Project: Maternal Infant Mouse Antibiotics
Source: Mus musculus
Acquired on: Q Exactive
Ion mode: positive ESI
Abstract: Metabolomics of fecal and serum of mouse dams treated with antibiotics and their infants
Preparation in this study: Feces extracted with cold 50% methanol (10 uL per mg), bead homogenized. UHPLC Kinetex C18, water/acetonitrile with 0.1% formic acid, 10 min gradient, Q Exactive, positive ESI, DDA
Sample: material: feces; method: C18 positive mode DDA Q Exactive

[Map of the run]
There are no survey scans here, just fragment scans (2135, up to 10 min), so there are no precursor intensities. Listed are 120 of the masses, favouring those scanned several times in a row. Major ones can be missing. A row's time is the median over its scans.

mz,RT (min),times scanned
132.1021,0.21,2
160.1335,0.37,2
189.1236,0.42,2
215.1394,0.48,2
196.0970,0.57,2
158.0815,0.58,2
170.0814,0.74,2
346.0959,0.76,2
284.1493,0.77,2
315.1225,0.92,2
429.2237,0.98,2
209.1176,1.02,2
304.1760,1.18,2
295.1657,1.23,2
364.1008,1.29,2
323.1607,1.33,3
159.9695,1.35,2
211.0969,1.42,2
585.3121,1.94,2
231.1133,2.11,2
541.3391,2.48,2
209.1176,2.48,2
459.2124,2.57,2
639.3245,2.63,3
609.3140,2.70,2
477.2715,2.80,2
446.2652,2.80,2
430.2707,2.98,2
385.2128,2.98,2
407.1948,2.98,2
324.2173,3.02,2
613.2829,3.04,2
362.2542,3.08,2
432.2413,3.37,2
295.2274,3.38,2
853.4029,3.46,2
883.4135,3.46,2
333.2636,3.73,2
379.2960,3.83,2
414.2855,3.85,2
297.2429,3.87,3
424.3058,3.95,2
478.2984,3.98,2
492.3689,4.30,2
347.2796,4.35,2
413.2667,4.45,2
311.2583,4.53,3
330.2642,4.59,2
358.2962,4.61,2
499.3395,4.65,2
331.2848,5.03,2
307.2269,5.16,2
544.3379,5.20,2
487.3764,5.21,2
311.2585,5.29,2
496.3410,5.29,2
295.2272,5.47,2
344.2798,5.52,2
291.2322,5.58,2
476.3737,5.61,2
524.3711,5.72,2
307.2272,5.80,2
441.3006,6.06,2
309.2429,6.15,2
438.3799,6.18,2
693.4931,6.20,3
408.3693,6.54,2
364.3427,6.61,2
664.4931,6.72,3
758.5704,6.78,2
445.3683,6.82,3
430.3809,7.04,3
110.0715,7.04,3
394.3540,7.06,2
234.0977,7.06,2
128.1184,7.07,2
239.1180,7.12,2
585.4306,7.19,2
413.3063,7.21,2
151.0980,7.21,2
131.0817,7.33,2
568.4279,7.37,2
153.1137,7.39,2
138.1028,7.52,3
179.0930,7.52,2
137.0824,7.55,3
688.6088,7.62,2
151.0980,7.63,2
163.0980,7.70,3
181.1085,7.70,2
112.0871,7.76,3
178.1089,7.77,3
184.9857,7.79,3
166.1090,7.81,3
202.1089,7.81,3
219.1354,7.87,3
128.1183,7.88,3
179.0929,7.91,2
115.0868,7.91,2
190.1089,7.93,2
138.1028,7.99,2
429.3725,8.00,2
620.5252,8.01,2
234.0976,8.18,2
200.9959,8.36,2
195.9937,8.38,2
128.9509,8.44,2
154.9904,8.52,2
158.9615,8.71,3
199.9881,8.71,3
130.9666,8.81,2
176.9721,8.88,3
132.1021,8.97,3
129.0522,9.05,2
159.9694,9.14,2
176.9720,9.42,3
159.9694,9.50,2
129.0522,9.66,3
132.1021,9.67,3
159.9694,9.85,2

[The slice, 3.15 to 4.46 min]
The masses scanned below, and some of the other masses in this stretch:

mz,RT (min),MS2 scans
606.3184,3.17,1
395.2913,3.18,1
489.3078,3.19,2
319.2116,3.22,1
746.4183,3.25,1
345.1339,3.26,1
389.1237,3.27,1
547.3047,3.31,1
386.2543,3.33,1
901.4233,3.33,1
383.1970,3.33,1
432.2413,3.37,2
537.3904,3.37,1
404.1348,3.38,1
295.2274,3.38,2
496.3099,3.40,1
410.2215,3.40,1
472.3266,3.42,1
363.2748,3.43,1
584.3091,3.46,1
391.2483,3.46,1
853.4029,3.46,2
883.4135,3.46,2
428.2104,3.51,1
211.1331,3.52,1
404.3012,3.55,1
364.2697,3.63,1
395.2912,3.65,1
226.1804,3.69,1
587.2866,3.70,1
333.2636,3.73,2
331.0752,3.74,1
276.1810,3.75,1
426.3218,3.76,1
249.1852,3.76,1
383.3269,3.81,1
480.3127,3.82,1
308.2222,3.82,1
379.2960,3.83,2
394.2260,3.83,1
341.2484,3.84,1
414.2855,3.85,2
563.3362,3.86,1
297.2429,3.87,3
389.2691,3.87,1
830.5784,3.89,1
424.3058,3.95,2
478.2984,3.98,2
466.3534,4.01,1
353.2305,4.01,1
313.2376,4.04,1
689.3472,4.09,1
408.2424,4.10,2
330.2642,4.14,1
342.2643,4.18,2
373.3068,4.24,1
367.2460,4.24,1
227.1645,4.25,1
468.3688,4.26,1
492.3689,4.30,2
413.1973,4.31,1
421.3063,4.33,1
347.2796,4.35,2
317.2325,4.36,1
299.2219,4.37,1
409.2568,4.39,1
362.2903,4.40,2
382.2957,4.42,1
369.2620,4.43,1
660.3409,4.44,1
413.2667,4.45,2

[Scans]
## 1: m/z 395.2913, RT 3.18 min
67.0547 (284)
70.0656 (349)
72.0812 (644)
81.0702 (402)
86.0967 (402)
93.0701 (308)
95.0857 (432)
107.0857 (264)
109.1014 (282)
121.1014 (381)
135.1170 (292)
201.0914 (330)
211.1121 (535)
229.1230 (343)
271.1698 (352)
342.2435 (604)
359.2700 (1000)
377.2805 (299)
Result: Ion C22H39N2O4+, likely [M+H]+ of C22H38N2O4; structure open. (p = 0.74).
Peaks:
- 67.0547 = C5H7+
- 70.0656 = C4H8N+
- 72.0812 = C4H10N+
- 81.0702 = C6H9+
- 86.0967 = C5H12N+
- 93.0701 = C7H9+
- 95.0857 = C7H11+
- 107.0857 = C8H11+
- 109.1014 = C8H13+
- 135.1170 = C10H15+
- 201.0914 = C13H13O2+
- 211.1121 = C15H15O+
- 342.2435 = C22H32NO2+ loss of 2 H2O + NH3
- 359.2700 = C22H35N2O2+ loss of 2 H2O
- 377.2805 = C22H37N2O3+ loss of H2O

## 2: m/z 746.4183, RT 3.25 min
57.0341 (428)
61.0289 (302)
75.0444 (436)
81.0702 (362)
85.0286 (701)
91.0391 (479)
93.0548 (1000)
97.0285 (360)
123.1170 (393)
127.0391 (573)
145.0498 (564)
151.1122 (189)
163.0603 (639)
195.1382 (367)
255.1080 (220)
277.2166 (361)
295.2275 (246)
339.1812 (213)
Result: Tentative composition C33H64NO17+. (p = 0.52).
Peaks:
- 57.0341 = C3H5O+
- 61.0289 = C2H5O2+
- 75.0444 = C3H7O2+
- 81.0702 = C6H9+
- 85.0286 = C4H5O2+
- 91.0391 = C3H7O3+
- 93.0548 = C3H9O3+
- 97.0285 = C5H5O2+
- 123.1170 = C9H15+
- 127.0391 = C6H7O3+
- 145.0498 = C6H9O4+
- 151.1122 = C10H15O+
- 163.0603 = C6H11O5+
- 195.1382 = C12H19O2+
- 255.1080 = C9H19O8+
- 277.2166 = C18H29O2+
- 295.2275 = C18H31O3+
- 339.1812 = C18H27O6+

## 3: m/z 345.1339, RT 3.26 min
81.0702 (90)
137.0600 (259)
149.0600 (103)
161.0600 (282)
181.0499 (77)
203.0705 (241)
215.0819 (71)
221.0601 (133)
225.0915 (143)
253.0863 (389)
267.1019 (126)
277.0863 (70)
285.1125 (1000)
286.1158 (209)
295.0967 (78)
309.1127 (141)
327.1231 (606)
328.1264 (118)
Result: Ion C19H21O6+, likely [M+H]+ of C19H20O6; structure open. (p = 0.75).
Peaks:
- 81.0702 = C6H9+
- 137.0600 = C8H9O2+
- 149.0600 = C9H9O2+ loss of C10H12O4
- 161.0600 = C10H9O2+ loss of C9H12O4
- 181.0499 = C9H9O4+ loss of C10H12O2
- 203.0705 = C12H11O3+ loss of C7H10O3
- 225.0915 = C15H13O2+ loss of C4H8O4
- 253.0863 = C16H13O3+ loss of C3H8O3
- 267.1019 = C17H15O3+ loss of C2H6O3
- 277.0863 = C18H13O3+
- 285.1125 = C17H17O4+ loss of C2H4O2
- 295.0967 = C18H15O4+
- 309.1127 = C19H17O4+ loss of 2 H2O
- 327.1231 = C19H19O5+ loss of H2O

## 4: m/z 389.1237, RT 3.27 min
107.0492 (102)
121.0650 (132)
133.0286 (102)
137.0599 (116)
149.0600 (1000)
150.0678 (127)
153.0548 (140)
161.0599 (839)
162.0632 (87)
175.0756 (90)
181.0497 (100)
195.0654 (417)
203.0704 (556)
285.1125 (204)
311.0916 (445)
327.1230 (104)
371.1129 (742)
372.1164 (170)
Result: The ion is C20H21O8+. (p = 0.97).
Peaks:
- 107.0492 = C7H7O+
- 121.0650 = C8H9O+
- 133.0286 = C8H5O2+
- 137.0599 = C8H9O2+
- 149.0600 = C9H9O2+
- 150.0678 = C9H10O2+•
- 153.0548 = C8H9O3+
- 161.0599 = C10H9O2+
- 175.0756 = C11H11O2+
- 181.0497 = C9H9O4+
- 195.0654 = C10H11O4+ loss of C10H10O4
- 203.0704 = C12H11O3+ loss of C8H10O5
- 285.1125 = C17H17O4+ loss of C3H4O4
- 311.0916 = C18H15O5+ loss of C2H6O3
- 327.1230 = C19H19O5+ loss of CH2O3
- 371.1129 = C20H19O7+ loss of H2O

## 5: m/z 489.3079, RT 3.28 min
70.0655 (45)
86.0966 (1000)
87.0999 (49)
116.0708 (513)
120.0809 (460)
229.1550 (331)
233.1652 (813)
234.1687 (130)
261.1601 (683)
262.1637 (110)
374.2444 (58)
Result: Ion C26H41N4O5+, likely [M+H]+ of C26H40N4O5; structure open. (p = 0.98). Class: Polypeptides.
Peaks:
- 70.0655 = C4H8N+
- 86.0966 = C5H12N+
- 116.0708 = C5H10NO2+
- 120.0809 = C8H10N+
- 229.1550 = C11H21N2O3+
- 233.1652 = C14H21N2O+
- 261.1601 = C15H21N2O2+
- 374.2444 = C21H32N3O3+ loss of C5H9NO2
Possible structures for C26H40N4O5 [M+H]+ (probability):
- CCC(C)C(N)C(=O)NC(Cc1ccccc1)C(=O)NC(C(=O)N1CCCC1C(=O)O)C(C)CC (in silico) 0.09
- CCC(C)C(N)C(=O)NC(Cc1ccccc1)C(=O)NC(CC(C)C)C(=O)N1CCCC1C(=O)O (in silico) 0.03
- CCC(C)C(NC(=O)C(Cc1ccccc1)NC(=O)C(N)CC(C)C)C(=O)N1CCCC1C(=O)O (in silico) 0.03
- something else 0.85

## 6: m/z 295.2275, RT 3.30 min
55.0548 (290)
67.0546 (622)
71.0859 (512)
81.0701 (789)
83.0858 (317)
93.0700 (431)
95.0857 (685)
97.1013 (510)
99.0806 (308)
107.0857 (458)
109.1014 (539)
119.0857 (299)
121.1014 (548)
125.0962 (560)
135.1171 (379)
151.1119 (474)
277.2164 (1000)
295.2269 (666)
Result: The ion is C18H31O3+. (p = 1.00).
Peaks:
- 55.0548 = C4H7+
- 67.0546 = C5H7+
- 71.0859 = C5H11+
- 81.0701 = C6H9+
- 83.0858 = C6H11+
- 93.0700 = C7H9+
- 95.0857 = C7H11+
- 97.1013 = C7H13+ loss of C11H18O3
- 99.0806 = C6H11O+ loss of C12H20O2
- 107.0857 = C8H11+ loss of C10H20O3
- 109.1014 = C8H13+ loss of C10H18O3
- 119.0857 = C9H11+ loss of C9H20O3
- 125.0962 = C8H13O+ loss of C10H18O2
- 135.1171 = C10H15+ loss of C8H16O3
- 151.1119 = C10H15O+ loss of C8H16O2
- 277.2164 = C18H29O2+ loss of H2O
- 295.2269 = C18H31O3+ (precursor)

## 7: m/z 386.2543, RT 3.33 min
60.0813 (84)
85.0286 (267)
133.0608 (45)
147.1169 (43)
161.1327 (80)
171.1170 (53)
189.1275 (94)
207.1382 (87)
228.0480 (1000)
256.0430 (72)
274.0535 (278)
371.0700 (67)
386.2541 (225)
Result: Small ions: 171.1170 C13H15+, 161.1327 C12H17+, 85.0286 C4H5O2+, 60.0813 C3H10N+. Commonly read as 85.0286 (the acylcarnitine marker), though other structures fit.

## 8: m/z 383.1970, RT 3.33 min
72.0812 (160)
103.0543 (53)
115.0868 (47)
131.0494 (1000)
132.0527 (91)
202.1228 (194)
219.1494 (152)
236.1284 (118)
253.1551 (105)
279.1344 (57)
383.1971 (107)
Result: Ion C22H27N2O4+, likely [M+H]+ of C22H26N2O4; structure open. (p = 0.95). Class: Cinnamic acids and derivatives.
Peaks:
- 72.0812 = C4H10N+
- 103.0543 = C8H7+
- 115.0868 = C5H11N2O+
- 131.0494 = C9H7O+
- 202.1228 = C13H16NO+ loss of C9H11NO3
- 219.1494 = C13H19N2O+ loss of C9H8O3
- 236.1284 = C13H18NO3+ loss of C9H9NO
- 253.1551 = C13H21N2O3+ loss of C9H6O
- 279.1344 = C14H19N2O4+ loss of C8H8
- 383.1971 = C22H27N2O4+ (precursor)
Possible structures for C22H26N2O4 [M+H]+ (probability):
- O=C(C=Cc1ccccc1)NCCCCNC(=O)CCc1ccc(O)c(O)c1 (in silico) 0.19
- something else 0.81

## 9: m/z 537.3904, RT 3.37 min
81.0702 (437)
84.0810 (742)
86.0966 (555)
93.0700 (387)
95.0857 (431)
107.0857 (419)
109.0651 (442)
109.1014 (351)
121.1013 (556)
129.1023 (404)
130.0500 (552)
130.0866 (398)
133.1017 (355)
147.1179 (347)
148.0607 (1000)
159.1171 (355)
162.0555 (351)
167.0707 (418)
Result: Tentative composition C30H53N2O6+. (p = 0.83).
Peaks:
- 81.0702 = C6H9+
- 84.0810 = C5H10N+
- 86.0966 = C5H12N+
- 93.0700 = C7H9+
- 95.0857 = C7H11+
- 107.0857 = C8H11+
- 109.0651 = C7H9O+
- 109.1014 = C8H13+
- 129.1023 = C6H13N2O+
- 130.0500 = C5H8NO3+
- 130.0866 = C6H12NO2+
- 133.1017 = C10H13+
- 147.1179 = C11H15+
- 148.0607 = C5H10NO4+
- 159.1171 = C12H15+
- 162.0555 = C9H8NO2+
- 167.0707 = C9H11O3+

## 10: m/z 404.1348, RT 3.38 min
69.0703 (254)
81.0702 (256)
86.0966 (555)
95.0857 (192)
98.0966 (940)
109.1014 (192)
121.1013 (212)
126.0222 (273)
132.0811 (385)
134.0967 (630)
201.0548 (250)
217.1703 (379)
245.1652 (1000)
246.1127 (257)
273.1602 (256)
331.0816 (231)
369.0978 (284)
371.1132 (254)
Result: Losses from the precursor: H2O + NH3 to 369.0978, C8H13NO5 to 201.0548. Small ions: 134.0967 C9H12N+, 132.0811 C9H10N+, 109.1014 C8H13+, 98.0966 C6H12N+, 95.0857 C7H11+, 86.0966 C5H12N+, 81.0702 C6H9+, 69.0703 C5H9+. Commonly read as 86.0966 (leucine or isoleucine immonium), though other structures fit.

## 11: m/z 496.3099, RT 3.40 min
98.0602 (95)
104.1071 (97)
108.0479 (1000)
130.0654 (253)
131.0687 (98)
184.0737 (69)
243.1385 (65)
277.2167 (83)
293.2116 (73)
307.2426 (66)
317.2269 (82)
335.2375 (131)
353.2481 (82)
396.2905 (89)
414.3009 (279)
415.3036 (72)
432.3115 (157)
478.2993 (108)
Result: The ion is C27H46NO5S+. (p = 0.99). Class: Steroids and steroid derivatives.
Peaks:
- 98.0602 = C5H8NO+
- 104.1071 = C5H14NO+
- 108.0479 = C3H10NOS+
- 130.0654 = C9H8N+
- 243.1385 = C16H19O2+
- 277.2167 = C18H29O2+
- 293.2116 = C18H29O3+
- 317.2269 = C24H29+
- 335.2375 = C24H31O+
- 353.2481 = C24H33O2+
- 396.2905 = C26H38NO2+
- 414.3009 = C26H40NO3+
- 432.3115 = C26H42NO4+ loss of CH4OS
- 478.2993 = C27H44NO4S+ loss of H2O

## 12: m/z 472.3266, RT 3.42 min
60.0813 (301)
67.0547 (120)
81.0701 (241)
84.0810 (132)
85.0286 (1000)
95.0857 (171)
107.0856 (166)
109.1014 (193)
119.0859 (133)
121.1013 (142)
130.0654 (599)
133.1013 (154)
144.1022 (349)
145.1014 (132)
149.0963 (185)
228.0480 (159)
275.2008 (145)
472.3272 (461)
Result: Ion C25H46NO7+, likely [M+H]+ of C25H45NO7; structure open. (p = 0.94). Class: Fatty Acyls.
Peaks:
- 60.0813 = C3H10N+
- 67.0547 = C5H7+
- 81.0701 = C6H9+
- 84.0810 = C5H10N+
- 85.0286 = C4H5O2+
- 95.0857 = C7H11+
- 107.0856 = C8H11+
- 109.1014 = C8H13+
- 119.0859 = C9H11+
- 130.0654 = C9H8N+
- 133.1013 = C10H13+
- 144.1022 = C7H14NO2+
- 145.1014 = C11H13+
- 149.0963 = C10H13O+
- 472.3272 = C25H46NO7+ (precursor)

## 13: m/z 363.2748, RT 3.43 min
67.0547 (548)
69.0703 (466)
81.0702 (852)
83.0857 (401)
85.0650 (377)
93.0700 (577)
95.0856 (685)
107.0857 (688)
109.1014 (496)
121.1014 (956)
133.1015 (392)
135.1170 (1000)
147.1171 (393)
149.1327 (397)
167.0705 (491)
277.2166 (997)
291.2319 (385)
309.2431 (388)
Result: Ion C19H39O6+, likely [M+H]+ of C19H38O6; structure open. (p = 0.96). Class: Fatty Acyls.
Peaks:
- 67.0547 = C5H7+
- 69.0703 = C5H9+
- 81.0702 = C6H9+
- 83.0857 = C6H11+
- 85.0650 = C5H9O+
- 93.0700 = C7H9+
- 95.0856 = C7H11+
- 107.0857 = C8H11+
- 109.1014 = C8H13+
- 133.1015 = C10H13+
- 135.1170 = C10H15+
- 147.1171 = C11H15+
- 149.1327 = C11H17+
- 167.0705 = C9H11O3+
- 277.2166 = C18H29O2+
- 291.2319 = C19H31O2+
- 309.2431 = C19H33O3+ loss of 3 H2O

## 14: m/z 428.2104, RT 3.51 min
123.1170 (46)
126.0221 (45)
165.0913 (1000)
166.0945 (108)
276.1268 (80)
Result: The ion is C21H34NO6S+. (p = 1.00).
Peaks:
- 123.1170 = C9H15+
- 126.0221 = C2H8NO3S+
- 165.0913 = C10H13O2+
- 276.1268 = C12H22NO4S+ loss of C9H12O2

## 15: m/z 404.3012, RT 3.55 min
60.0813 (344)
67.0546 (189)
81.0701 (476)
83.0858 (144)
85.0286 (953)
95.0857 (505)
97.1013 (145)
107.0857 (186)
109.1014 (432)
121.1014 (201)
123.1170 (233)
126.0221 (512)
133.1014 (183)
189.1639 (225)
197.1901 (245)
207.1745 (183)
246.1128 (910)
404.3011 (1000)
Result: Level 3: CAR 14:0;O2 | C21H41NO6 | [M+H]+.
Peaks:
- 60.0813 = C3H10N+
- 67.0546 = C5H7+
- 81.0701 = C6H9+
- 83.0858 = C6H11+
- 85.0286 = C4H5O2+
- 95.0857 = C7H11+
- 97.1013 = C7H13+
- 107.0857 = C8H11+
- 109.1014 = C8H13+
- 123.1170 = C9H15+
- 133.1014 = C10H13+
- 189.1639 = C14H21+
- 197.1901 = C13H25O+
- 207.1745 = C14H23O+
- 404.3011 = C21H42NO6+ (precursor)

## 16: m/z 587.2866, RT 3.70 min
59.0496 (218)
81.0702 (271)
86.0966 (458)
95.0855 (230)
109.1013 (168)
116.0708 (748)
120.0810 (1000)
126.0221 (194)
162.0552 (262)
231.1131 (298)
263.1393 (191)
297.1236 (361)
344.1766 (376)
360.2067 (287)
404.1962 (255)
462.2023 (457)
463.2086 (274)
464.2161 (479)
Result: Small ions: 120.0810 C8H10N+, 116.0708 C5H10NO2+, 109.1013 C8H13+, 95.0855 C7H11+, 86.0966 C5H12N+, 81.0702 C6H9+, 59.0496 C3H7O+. Commonly read as 120.0810 (phenylalanine immonium), 86.0966 (leucine or isoleucine immonium), though other structures fit.

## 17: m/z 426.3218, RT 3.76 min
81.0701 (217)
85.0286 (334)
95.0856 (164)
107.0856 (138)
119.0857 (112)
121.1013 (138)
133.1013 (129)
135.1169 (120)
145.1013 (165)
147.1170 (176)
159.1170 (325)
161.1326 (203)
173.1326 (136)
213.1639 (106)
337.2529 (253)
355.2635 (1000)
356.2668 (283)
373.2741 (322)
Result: The ion is C24H44NO5+. (p = 1.00).
Peaks:
- 81.0701 = C6H9+
- 85.0286 = C4H5O2+
- 95.0856 = C7H11+
- 107.0856 = C8H11+
- 119.0857 = C9H11+
- 133.1013 = C10H13+
- 135.1169 = C10H15+
- 145.1013 = C11H13+
- 147.1170 = C11H15+
- 159.1170 = C12H15+
- 161.1326 = C12H17+
- 173.1326 = C13H17+
- 213.1639 = C16H21+
- 337.2529 = C24H33O+
- 355.2635 = C24H35O2+
- 373.2741 = C24H37O3+ loss of 2 H2O + NH3

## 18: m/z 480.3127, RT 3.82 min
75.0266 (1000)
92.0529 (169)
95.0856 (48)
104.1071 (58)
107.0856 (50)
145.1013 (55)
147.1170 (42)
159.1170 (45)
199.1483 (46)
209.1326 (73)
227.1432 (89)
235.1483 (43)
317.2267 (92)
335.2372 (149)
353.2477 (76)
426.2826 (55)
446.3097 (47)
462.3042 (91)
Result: Ion C27H46NO4S+, likely [M+H]+ of C27H45NO4S; structure open. (p = 0.94). Class: Steroids and steroid derivatives.
Peaks:
- 75.0266 = C3H7S+
- 92.0529 = C3H10NS+
- 95.0856 = C7H11+
- 104.1071 = C5H14NO+
- 107.0856 = C8H11+
- 145.1013 = C11H13+
- 147.1170 = C11H15+
- 159.1170 = C12H15+
- 199.1483 = C15H19+
- 209.1326 = C16H17+
- 227.1432 = C16H19O+
- 235.1483 = C18H19+
- 317.2267 = C24H29+
- 335.2372 = C24H31O+
- 353.2477 = C24H33O2+
- 426.2826 = C27H40NOS+ loss of 3 H2O
- 462.3042 = C27H44NO3S+ loss of H2O
Possible structures for C27H45NO4S [M+H]+ (probability):
- CSCCNC(=O)CCC(C)C1CCC2C3C(O)CC4CC(O)CCC4(C)C3CC(=O)C12C (in silico) 0.21
- something else 0.79

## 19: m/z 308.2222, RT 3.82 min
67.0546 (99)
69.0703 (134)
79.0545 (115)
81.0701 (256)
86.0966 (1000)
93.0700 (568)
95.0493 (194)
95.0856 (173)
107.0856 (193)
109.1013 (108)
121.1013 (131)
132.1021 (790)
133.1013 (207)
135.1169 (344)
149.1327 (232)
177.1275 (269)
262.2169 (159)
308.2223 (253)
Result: Level 3: related to FA 14:3 amide of leucine, with -C2H4 (-28.0313 Da). Ion C18H30NO3+, neutral C18H29NO3. Likely change: C2H4 fewer (chain two carbons shorter). The link is tentative.
Peaks:
- 67.0546 = C5H7+
- 69.0703 = C5H9+
- 79.0545 = C6H7+
- 81.0701 = C6H9+
- 86.0966 = C5H12N+
- 93.0700 = C7H9+
- 95.0493 = C6H7O+
- 95.0856 = C7H11+
- 107.0856 = C8H11+
- 109.1013 = C8H13+ loss of C10H17NO3
- 132.1021 = C6H14NO2+ loss of C12H16O
- 133.1013 = C10H13+ loss of C8H17NO3
- 135.1169 = C10H15+ loss of C8H15NO3
- 149.1327 = C11H17+ loss of C7H13NO3
- 177.1275 = C12H17O+ loss of C6H13NO2
- 262.2169 = C17H28NO+ loss of CH2O2
- 308.2223 = C18H30NO3+ (precursor)

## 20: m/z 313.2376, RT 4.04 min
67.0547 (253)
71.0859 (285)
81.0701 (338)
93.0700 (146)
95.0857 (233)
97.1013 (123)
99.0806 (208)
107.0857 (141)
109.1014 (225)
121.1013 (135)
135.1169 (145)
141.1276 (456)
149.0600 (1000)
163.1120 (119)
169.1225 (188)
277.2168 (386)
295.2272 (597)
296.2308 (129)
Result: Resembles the [M+H]+ spectrum of FA 18:1;O2 (m/z 315.2530); the precursor differs by -H2. So [M+H]+ of C18H32O4. The formula is firmer than the structure.
Peaks:
- 67.0547 = C5H7+
- 71.0859 = C5H11+
- 81.0701 = C6H9+
- 93.0700 = C7H9+
- 95.0857 = C7H11+
- 97.1013 = C7H13+
- 99.0806 = C6H11O+
- 107.0857 = C8H11+
- 109.1014 = C8H13+
- 135.1169 = C10H15+ loss of C8H18O4
- 149.0600 = C9H9O2+
- 163.1120 = C11H15O+
- 277.2168 = C18H29O2+ loss of 2 H2O

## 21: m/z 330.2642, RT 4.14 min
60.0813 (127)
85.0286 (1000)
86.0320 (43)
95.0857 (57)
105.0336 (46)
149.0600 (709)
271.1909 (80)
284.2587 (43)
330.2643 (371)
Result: CAR 11:0, C18H35NO4, [M+H]+; acylcarnitine by its class-specific fragments.
Peaks:
- 60.0813 = C3H10N+
- 85.0286 = C4H5O2+
- 95.0857 = C7H11+
- 105.0336 = C7H5O+
- 149.0600 = C9H9O2+
- 271.1909 = C15H27O4+ loss of C3H9N
- 284.2587 = C17H34NO2+ loss of CH2O2
- 330.2643 = C18H36NO4+ (precursor)

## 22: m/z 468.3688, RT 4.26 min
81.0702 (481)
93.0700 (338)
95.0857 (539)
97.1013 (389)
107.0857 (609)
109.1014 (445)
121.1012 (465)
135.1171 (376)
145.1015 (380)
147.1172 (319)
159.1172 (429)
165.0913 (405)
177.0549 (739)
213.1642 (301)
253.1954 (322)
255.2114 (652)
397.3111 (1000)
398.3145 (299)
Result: Ion C27H50NO5+, likely [M+NH4]+ of C27H46O5; structure open. (p = 0.97).
Peaks:
- 81.0702 = C6H9+
- 93.0700 = C7H9+
- 95.0857 = C7H11+
- 97.1013 = C7H13+
- 107.0857 = C8H11+
- 109.1014 = C8H13+
- 135.1171 = C10H15+
- 145.1015 = C11H13+
- 147.1172 = C11H15+
- 159.1172 = C12H15+
- 165.0913 = C10H13O2+
- 177.0549 = C10H9O3+
- 213.1642 = C16H21+
- 253.1954 = C19H25+
- 255.2114 = C19H27+
- 397.3111 = C27H41O2+
Possible structures for C27H46O5 [M+NH4]+ (probability):
- CC(CCCC(C)C1C(O)CC2C3C(O)CC4CC(O)CCC4(C)C3CCC21C)C(=O)O 0.28
- 3alpha,7alpha,24-trihydroxy-5beta-cholestan-26-oic acid, CC(CCC(O)C(C)C(=O)O)C1CCC2C3C(O)CC4CC(O)CCC4(C)C3CCC12C 0.03
- something else 0.69

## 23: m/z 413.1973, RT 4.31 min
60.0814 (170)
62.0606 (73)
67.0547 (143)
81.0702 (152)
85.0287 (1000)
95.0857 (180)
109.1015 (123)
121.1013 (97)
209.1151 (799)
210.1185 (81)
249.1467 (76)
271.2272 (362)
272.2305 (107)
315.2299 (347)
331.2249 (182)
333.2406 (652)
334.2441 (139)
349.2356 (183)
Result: Ion C19H34NaO6S+, likely [M+Na]+ of C19H34O6S; structure open. (p = 0.91).
Peaks:
- 67.0547 = C5H7+
- 81.0702 = C6H9+
- 85.0287 = C4H5O2+
- 95.0857 = C7H11+
- 109.1015 = C8H13+
- 209.1151 = C10H18NaO3+
- 249.1467 = C13H22NaO3+ loss of C6H12O3S
- 271.2272 = C16H31O3+ loss of C3H3NaO3S
- 315.2299 = C19H32NaO2+ loss of H2O4S
- 331.2249 = C19H32NaO3+ loss of H2O3S
- 333.2406 = C19H34NaO3+ loss of SO3
- 349.2356 = C19H34NaO4+ loss of O2S

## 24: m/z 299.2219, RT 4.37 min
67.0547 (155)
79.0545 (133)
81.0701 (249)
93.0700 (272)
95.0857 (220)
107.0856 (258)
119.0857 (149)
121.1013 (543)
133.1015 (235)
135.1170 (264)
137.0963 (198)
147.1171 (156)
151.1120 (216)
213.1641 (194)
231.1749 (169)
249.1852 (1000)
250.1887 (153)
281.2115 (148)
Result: The ion is C17H31O4+. (p = 1.00).
Peaks:
- 67.0547 = C5H7+
- 79.0545 = C6H7+
- 81.0701 = C6H9+
- 93.0700 = C7H9+
- 95.0857 = C7H11+
- 107.0856 = C8H11+ loss of C9H20O4
- 119.0857 = C9H11+
- 133.1015 = C10H13+
- 135.1170 = C10H15+ loss of C7H16O4
- 137.0963 = C9H13O+ loss of C8H18O3
- 147.1171 = C11H15+
- 151.1120 = C10H15O+ loss of C7H16O3
- 213.1641 = C16H21+
- 231.1749 = C16H23O+
- 249.1852 = C16H25O2+
- 281.2115 = C17H29O3+ loss of H2O

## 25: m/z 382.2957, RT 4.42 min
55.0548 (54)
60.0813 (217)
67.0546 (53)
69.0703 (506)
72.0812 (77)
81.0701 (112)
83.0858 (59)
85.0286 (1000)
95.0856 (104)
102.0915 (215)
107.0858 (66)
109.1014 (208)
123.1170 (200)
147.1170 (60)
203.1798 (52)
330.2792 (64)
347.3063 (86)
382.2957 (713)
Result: The ion is C22H40NO4+. (p = 0.97).
Peaks:
- 55.0548 = C4H7+
- 60.0813 = C3H10N+
- 67.0546 = C5H7+
- 69.0703 = C5H9+
- 72.0812 = C4H10N+
- 81.0701 = C6H9+
- 83.0858 = C6H11+
- 85.0286 = C4H5O2+
- 95.0856 = C7H11+
- 102.0915 = C5H12NO+
- 107.0858 = C8H11+
- 109.1014 = C8H13+
- 123.1170 = C9H15+
- 147.1170 = C11H15+
- 203.1798 = C15H23+ loss of C7H17NO4
- 382.2957 = C22H40NO4+ (precursor)

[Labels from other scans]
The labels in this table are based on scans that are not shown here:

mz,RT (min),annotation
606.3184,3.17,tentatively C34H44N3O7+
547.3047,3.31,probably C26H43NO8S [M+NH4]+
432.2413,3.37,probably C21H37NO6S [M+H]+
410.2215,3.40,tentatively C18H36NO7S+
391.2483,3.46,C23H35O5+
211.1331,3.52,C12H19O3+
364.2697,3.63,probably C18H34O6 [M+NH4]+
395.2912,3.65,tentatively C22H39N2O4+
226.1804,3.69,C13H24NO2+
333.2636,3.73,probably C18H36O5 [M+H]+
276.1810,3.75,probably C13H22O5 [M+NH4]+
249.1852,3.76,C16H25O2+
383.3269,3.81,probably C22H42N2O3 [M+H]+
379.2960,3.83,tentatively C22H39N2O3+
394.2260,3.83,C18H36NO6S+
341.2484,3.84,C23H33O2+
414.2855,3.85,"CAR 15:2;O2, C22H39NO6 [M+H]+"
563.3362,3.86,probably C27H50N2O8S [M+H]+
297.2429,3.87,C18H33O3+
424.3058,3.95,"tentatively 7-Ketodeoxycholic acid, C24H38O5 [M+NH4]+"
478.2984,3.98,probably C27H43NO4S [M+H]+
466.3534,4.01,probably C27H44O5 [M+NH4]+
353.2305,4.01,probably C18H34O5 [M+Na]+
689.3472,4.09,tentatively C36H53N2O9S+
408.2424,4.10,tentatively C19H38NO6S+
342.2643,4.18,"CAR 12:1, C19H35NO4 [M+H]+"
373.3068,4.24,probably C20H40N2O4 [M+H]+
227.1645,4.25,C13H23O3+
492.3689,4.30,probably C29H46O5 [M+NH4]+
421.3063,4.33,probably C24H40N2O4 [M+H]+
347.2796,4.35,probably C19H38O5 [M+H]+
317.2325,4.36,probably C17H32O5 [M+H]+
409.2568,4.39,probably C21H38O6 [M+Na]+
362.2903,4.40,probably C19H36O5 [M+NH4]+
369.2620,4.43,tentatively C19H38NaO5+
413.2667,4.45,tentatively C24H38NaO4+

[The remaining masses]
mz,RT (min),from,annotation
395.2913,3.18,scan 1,probably C22H38N2O4 [M+H]+
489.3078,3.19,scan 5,probably C26H40N4O5 [M+H]+
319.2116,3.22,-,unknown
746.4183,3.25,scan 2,tentatively C33H64NO17+
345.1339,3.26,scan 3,probably C19H20O6 [M+H]+
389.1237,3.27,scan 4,C20H21O8+
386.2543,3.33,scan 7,unknown
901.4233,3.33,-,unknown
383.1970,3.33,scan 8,probably C22H26N2O4 [M+H]+
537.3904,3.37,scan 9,tentatively C30H53N2O6+
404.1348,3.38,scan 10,unknown
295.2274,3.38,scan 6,C18H31O3+
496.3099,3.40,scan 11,C27H46NO5S+
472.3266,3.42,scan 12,probably C25H45NO7 [M+H]+
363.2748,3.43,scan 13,probably C19H38O6 [M+H]+
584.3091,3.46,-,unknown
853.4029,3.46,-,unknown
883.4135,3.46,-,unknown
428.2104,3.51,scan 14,C21H34NO6S+
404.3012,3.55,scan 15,"CAR 14:0;O2, C21H41NO6 [M+H]+"
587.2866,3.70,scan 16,unknown
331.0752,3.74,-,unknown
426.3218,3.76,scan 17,C24H44NO5+
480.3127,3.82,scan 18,probably C27H45NO4S [M+H]+
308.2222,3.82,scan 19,C18H30NO3+
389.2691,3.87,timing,probably [M+H-H2O]+ of the molecule that gives 424.3058 (tentatively 7-Ketodeoxycholic acid)
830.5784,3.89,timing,probably [2M+NH4]+ of the molecule that gives 424.3058 (tentatively 7-Ketodeoxycholic acid)
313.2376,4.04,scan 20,probably C18H32O4 [M+H]+
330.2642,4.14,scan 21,"CAR 11:0, C18H35NO4 [M+H]+"
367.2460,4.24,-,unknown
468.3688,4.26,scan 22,probably C27H46O5 [M+NH4]+
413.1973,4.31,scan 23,probably C19H34O6S [M+Na]+
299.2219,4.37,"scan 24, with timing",probably [M+H-H2O]+ of the molecule that gives 317.2325 (C17H32O5)
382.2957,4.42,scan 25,C22H40NO4+
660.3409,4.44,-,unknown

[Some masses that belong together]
- At 3.95 min, 3 masses probably come from one molecule, tentatively 7-Ketodeoxycholic acid (C24H38O5): 424.3058 [M+NH4]+, 389.2691 [M+H-H2O]+ and 830.5784 [2M+NH4]+.
- At 4.36 min, 2 masses probably come from one molecule, C17H32O5: 317.2325 [M+H]+ and 299.2219 [M+H-H2O]+.